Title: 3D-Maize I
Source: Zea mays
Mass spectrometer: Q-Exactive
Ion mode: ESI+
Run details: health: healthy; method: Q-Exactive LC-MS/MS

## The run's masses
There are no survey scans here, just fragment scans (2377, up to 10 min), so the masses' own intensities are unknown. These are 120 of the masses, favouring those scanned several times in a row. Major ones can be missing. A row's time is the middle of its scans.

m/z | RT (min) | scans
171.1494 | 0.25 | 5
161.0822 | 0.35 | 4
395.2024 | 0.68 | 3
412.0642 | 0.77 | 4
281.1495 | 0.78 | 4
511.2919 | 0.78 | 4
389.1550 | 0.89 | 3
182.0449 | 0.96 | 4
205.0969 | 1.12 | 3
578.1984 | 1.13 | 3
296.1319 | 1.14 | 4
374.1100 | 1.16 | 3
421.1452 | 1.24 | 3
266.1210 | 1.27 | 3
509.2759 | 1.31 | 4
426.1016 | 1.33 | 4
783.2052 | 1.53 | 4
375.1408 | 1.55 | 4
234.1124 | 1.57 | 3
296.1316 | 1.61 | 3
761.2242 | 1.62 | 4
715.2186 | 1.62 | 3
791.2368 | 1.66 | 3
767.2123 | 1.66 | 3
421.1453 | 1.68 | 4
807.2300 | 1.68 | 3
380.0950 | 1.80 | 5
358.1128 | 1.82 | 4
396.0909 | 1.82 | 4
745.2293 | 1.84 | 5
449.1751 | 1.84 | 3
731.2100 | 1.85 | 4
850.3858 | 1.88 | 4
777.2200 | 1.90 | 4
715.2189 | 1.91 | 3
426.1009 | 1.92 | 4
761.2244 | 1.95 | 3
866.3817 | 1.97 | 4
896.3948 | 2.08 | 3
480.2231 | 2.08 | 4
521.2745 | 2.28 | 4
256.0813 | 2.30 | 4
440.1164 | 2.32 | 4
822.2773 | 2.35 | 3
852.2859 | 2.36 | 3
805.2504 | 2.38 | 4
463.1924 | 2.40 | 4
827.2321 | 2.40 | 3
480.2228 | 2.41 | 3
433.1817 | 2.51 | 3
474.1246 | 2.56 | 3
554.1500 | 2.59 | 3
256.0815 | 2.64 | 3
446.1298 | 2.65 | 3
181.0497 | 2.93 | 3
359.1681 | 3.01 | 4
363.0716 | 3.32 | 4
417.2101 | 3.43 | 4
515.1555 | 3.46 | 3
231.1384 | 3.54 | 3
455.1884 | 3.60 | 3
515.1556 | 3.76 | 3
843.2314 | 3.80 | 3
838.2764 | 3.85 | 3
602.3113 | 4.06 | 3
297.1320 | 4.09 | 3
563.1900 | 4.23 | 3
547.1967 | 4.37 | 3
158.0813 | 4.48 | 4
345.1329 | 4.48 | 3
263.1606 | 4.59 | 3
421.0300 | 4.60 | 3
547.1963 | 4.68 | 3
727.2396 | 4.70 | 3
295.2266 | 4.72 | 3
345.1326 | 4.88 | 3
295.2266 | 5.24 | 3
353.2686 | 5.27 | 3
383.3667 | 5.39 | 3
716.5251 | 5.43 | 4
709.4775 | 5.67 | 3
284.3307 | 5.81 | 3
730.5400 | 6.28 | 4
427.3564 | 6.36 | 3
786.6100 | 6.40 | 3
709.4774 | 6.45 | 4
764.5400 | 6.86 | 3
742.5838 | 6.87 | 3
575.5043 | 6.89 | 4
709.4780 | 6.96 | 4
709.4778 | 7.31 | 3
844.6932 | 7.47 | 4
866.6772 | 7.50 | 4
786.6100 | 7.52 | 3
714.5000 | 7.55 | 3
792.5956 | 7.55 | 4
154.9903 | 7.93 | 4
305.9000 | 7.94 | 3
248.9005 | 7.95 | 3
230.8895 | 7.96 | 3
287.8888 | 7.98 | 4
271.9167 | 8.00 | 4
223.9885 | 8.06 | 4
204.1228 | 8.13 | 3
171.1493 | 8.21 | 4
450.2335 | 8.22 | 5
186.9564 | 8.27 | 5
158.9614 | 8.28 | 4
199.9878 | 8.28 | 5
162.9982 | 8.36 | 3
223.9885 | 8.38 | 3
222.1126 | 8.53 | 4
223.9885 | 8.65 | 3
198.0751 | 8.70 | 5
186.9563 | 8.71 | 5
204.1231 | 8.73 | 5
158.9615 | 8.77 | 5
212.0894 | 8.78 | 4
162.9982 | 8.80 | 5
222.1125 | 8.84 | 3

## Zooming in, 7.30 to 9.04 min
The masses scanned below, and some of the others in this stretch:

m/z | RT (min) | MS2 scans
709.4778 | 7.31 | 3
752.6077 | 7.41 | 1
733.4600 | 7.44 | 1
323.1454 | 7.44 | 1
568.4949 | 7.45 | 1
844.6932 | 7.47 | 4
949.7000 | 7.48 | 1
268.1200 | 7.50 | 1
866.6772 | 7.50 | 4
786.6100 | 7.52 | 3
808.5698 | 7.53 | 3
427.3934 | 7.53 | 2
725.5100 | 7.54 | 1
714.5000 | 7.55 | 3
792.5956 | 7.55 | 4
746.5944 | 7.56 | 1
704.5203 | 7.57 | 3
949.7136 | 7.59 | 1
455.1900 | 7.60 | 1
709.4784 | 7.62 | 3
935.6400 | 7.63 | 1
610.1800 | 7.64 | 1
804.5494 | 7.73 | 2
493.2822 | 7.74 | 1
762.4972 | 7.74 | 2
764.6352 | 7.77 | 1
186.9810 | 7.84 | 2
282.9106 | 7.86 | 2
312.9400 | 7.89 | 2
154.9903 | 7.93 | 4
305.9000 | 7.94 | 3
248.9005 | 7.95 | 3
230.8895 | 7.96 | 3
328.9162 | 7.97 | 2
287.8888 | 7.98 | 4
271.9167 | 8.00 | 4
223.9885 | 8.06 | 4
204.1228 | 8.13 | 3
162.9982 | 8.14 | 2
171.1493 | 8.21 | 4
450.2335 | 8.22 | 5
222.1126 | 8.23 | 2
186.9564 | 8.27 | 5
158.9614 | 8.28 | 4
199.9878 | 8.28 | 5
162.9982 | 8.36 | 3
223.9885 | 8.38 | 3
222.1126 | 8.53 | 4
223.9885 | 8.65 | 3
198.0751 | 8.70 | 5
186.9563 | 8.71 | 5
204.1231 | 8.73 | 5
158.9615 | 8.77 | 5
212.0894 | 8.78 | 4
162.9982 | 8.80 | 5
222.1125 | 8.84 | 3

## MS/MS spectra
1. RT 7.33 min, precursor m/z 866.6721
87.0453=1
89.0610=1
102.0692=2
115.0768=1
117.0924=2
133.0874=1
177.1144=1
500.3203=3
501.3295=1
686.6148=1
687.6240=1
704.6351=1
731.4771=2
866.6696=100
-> Ion formula probably C48H93NNaO10+. This scan alone may not settle the call.

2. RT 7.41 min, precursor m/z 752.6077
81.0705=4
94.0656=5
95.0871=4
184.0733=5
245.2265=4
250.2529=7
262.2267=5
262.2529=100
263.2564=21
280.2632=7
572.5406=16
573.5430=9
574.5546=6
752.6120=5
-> Tentatively the lipid HexCer 38:3;O2 (C44H81NO8, [M+H]+).
Assigned peaks: 752.6120 precursor; 574.5546 C38H72NO2+; 573.5430 C42H69+; 572.5406 C38H70NO2+; 280.2632 C18H34NO+; 262.2529 C18H32N+; 250.2529 C17H32N+; 245.2265 C18H29+; 94.0656 C6H8N+; 81.0705 C6H9+

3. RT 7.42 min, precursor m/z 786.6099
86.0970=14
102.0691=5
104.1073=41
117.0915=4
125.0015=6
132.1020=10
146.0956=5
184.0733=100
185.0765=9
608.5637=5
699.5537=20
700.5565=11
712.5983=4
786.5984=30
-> Fragments with one fitting formula: 104.1073 C5H14NO+, 86.0970 C5H12N+. Commonly read as 104.1073 (choline), though other structures fit.

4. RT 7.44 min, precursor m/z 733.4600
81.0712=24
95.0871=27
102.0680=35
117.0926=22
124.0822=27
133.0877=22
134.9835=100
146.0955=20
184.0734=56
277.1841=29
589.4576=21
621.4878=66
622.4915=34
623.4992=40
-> Not annotated.

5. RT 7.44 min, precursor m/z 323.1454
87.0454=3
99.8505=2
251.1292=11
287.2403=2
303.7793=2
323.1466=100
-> Ion formula probably C15H24NaO6+. This scan alone may not settle the call.
Assigned peaks: 323.1466 precursor; 251.1292 C14H19O4+

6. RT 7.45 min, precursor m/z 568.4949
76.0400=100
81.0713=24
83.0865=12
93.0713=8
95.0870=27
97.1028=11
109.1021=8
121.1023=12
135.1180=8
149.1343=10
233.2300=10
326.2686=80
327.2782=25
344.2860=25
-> C34H66NO5+; most likely C34H65NO5 as [M+H]+. No structure assigned. Class: Carboxylic acids and derivatives.
Candidates for C34H65NO5 [M+H]+, with the chance of each: CC(C)CCCCCCCCCCCC(=O)OC(CCCCCCCCCCCC(C)C)CC(=O)NCC(=O)O, p=0.48; something else, p=0.52
Assigned peaks: 326.2686 C19H36NO3+; 135.1180 C10H15+; 121.1023 C9H13+; 109.1021 C8H13+; 83.0865 C6H11+; 76.0400 C2H6NO2+

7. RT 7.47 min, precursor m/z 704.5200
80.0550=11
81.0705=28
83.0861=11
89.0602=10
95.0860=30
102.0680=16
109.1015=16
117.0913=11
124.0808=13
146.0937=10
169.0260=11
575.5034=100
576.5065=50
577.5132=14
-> C38H75NO8P+; most likely C38H71O8P as [M+NH4]+. No structure assigned. Class: Glycerophospholipids.
Assigned peaks: 575.5034 C37H67O4+; 169.0260 C4H10O5P+; 117.0913 C6H13O2+; 109.1015 C8H13+; 95.0860 C7H11+; 83.0861 C6H11+; 81.0705 C6H9+

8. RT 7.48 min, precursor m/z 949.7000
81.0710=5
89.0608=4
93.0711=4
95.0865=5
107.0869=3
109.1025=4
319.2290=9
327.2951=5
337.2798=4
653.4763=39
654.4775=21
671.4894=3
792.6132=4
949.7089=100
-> Fragments with one fitting formula: 95.0865 C7H11+, 89.0608 C4H9O2+, 81.0710 C6H9+.

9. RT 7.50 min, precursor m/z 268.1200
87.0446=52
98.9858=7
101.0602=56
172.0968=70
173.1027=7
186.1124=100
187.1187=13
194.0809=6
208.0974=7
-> Fragments with one fitting formula: 101.0602 C5H9O2+, 87.0446 C4H7O2+.

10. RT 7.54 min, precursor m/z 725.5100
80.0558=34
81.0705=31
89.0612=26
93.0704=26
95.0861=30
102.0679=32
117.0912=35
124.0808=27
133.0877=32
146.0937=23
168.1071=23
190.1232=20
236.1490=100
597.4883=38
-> Ion formula probably C41H74O8P+.

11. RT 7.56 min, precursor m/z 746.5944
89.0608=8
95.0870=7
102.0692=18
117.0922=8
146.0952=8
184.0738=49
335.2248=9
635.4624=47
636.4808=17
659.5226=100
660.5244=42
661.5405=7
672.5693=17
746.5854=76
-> Fragments with one fitting formula: 89.0608 C4H9O2+.

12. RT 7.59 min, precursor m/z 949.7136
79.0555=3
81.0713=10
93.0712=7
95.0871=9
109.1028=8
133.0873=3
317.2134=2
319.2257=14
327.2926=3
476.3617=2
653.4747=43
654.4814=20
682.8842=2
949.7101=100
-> Ion formula probably C57H98NaO9+.
Assigned peaks: 949.7101 precursor; 654.4814 C39H67NaO6+•; 653.4747 C39H66NaO6+; 319.2257 C18H32NaO3+; 317.2134 C20H29O3+

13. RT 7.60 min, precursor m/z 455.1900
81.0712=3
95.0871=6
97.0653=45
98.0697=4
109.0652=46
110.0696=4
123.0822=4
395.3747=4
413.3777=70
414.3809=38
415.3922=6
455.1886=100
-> Ion formula probably C20H32NaO10+. This ion alone may not settle the call.

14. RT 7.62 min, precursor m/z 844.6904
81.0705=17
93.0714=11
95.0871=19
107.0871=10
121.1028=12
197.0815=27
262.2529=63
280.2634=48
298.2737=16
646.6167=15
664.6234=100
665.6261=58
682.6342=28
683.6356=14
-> Tentatively the lipid HexCer 42:1;O4 (C48H93NO10, [M+H]+).
Assigned peaks: 682.6342 C42H84NO5+; 665.6261 C46H81O2+; 664.6234 C42H82NO4+; 646.6167 C42H80NO3+; 298.2737 C18H36NO2+; 280.2634 C18H34NO+; 262.2529 C18H32N+; 197.0815 C10H13O4+; 81.0705 C6H9+

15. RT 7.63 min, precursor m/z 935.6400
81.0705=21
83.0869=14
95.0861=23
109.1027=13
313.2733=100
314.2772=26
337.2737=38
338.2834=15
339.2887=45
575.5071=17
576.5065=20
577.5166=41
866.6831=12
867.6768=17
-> Fragments with one fitting formula: 95.0861 C7H11+, 81.0705 C6H9+.

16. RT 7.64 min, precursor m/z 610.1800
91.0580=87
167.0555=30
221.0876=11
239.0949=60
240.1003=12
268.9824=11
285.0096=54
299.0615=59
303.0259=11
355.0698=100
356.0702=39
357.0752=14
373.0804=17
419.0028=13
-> Likely siloxane background ion.

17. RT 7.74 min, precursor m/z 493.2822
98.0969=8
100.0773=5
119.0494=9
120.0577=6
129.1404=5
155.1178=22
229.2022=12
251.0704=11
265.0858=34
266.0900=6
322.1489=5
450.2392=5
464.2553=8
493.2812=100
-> Tentatively O=C1C2c3cc(ccc3OC2c2ccc(O)cc2)C2CC(O)=NCCCN1CCCCNCCCN2 or a related isomer (C28H36N4O4, [M+H]+). Class: 2-arylbenzofuran flavonoids.
Candidates for C28H36N4O4 [M+H]+, with the chance of each: O=C1C2c3cc(ccc3OC2c2ccc(O)cc2)C2CC(O)=NCCCN1CCCCNCCCN2, p=0.35; O=C1CC2NCCCNCCCCN(CCCN1)C(=O)C=Cc1ccc(O)c(c1)Oc1ccc2cc1, p=0.12; O=C1CC2NCCCNCCCCN(CCCN1)C(=O)C1c3c(cccc32)OC1c1ccc(O)cc1, p=0.11; O=C1CC2NCCCCNCCCN(CCCN1)C(=O)C1c3cc2ccc3OC1c1ccc(O)cc1, p=0.06; something else, p=0.36
Assigned peaks: 493.2812 precursor; 464.2553 C27H34N3O4+ (CH3N lost); 450.2392 C26H32N3O4+ (C2H5N lost); 265.0858 C17H13O3+; 251.0704 C16H11O3+; 229.2022 C11H25N4O+; 155.1178 C8H15N2O+; 120.0577 C8H8O+•; 119.0494 C8H7O+; 98.0969 C6H12N+

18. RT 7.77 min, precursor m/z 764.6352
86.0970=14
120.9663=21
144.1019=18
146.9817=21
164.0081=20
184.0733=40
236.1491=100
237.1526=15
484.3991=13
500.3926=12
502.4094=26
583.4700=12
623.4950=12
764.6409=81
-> Fragments with one fitting formula: 86.0970 C5H12N+.

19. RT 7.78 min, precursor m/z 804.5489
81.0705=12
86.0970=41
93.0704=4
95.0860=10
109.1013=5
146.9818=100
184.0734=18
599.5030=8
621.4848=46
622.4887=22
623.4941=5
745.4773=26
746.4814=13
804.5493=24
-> The ion is C44H80NNaO8P+. Class: Glycerophospholipids.
Assigned peaks: 804.5493 precursor; 745.4773 C41H71NaO8P+ (C3H9N lost); 146.9818 C2H5NaO4P+; 109.1013 C8H13+; 95.0860 C7H11+; 93.0704 C7H9+; 86.0970 C5H12N+; 81.0705 C6H9+

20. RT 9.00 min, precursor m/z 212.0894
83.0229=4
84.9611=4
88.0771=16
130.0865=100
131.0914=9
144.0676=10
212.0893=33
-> C8H15NNaO4+; most likely C8H15NO4 as [M+Na]+. No structure assigned. Class: Carboxylic acids and derivatives. This scan alone may not settle the call.
Candidates for C8H15NO4 [M+Na]+, with the chance of each: CC(=O)OCCN(CCO)C(C)=O (in silico), p=0.10; 2-(2-acetyloxyethylamino)ethyl acetate, CC(=O)OCCNCCOC(C)=O, p=0.05; something else, p=0.85
Assigned peaks: 212.0893 precursor; 130.0865 C6H12NO2+ (C2H3NaO2 lost)

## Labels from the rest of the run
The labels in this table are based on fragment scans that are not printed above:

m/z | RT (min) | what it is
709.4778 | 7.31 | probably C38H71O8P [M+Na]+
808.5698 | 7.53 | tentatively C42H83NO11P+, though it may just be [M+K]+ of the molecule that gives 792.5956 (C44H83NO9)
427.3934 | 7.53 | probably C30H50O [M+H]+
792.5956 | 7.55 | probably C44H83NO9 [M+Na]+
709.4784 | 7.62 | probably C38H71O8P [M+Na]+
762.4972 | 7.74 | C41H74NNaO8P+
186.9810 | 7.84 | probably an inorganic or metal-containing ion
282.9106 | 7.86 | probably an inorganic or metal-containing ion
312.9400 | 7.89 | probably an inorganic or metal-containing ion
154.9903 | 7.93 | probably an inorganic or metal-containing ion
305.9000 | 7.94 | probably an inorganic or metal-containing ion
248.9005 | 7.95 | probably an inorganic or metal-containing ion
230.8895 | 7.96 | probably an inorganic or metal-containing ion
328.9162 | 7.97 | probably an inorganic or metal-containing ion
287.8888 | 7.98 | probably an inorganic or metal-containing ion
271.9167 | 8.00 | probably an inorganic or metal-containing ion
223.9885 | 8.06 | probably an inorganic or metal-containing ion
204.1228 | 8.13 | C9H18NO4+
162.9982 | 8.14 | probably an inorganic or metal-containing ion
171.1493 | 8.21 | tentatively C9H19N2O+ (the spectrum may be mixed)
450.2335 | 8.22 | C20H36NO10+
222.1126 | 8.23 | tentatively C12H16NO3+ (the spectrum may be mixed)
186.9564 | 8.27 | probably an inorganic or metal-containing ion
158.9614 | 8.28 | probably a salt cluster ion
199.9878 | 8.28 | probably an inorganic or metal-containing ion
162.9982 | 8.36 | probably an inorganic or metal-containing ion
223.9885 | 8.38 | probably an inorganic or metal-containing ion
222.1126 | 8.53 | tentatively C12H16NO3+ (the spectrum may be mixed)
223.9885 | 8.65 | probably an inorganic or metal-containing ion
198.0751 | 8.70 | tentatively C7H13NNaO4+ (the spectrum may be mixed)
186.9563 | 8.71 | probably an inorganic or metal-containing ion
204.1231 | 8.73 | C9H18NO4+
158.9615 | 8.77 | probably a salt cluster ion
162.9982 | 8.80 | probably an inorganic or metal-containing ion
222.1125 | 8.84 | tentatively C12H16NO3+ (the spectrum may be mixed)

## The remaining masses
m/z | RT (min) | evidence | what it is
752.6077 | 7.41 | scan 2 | tentatively HexCer 38:3;O2, C44H81NO8 [M+H]+
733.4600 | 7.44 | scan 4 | no label
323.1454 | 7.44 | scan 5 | tentatively C15H24NaO6+
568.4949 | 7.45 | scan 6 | probably C34H65NO5 [M+H]+
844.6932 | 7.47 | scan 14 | tentatively HexCer 42:1;O4, C48H93NO10 [M+H]+
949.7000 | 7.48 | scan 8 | no label
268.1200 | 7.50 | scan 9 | no label
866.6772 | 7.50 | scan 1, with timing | probably [M+Na]+ of the molecule that gives 844.6932 (tentatively HexCer 42:1;O4)
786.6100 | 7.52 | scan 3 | no label
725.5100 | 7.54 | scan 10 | tentatively C41H74O8P+
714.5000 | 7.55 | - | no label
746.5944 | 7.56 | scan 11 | no label
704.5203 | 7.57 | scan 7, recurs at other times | probably C38H71O8P [M+NH4]+ (perhaps background, or a peak's tail)
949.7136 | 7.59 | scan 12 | tentatively C57H98NaO9+
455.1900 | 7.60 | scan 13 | tentatively C20H32NaO10+
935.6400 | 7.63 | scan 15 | no label
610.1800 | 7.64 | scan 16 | probably a siloxane background ion
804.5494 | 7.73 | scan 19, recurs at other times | C44H80NNaO8P+ (perhaps background, or a peak's tail)
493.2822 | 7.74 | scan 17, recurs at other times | tentatively O=C1C2c3cc(ccc3OC2c2ccc(O)cc2)C2CC(O)=NCCCN1CCCCNCCCN2 or an isomer, C28H36N4O4 [M+H]+ (perhaps background, or a peak's tail)
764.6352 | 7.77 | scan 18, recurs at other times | no label (perhaps background, or a peak's tail)
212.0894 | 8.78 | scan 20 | probably C8H15NO4 [M+Na]+

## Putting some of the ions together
- At 7.47 min, 2 masses probably come from one molecule, tentatively HexCer 42:1;O4 (C48H93NO10): 844.6932 [M+H]+ and 866.6772 [M+Na]+.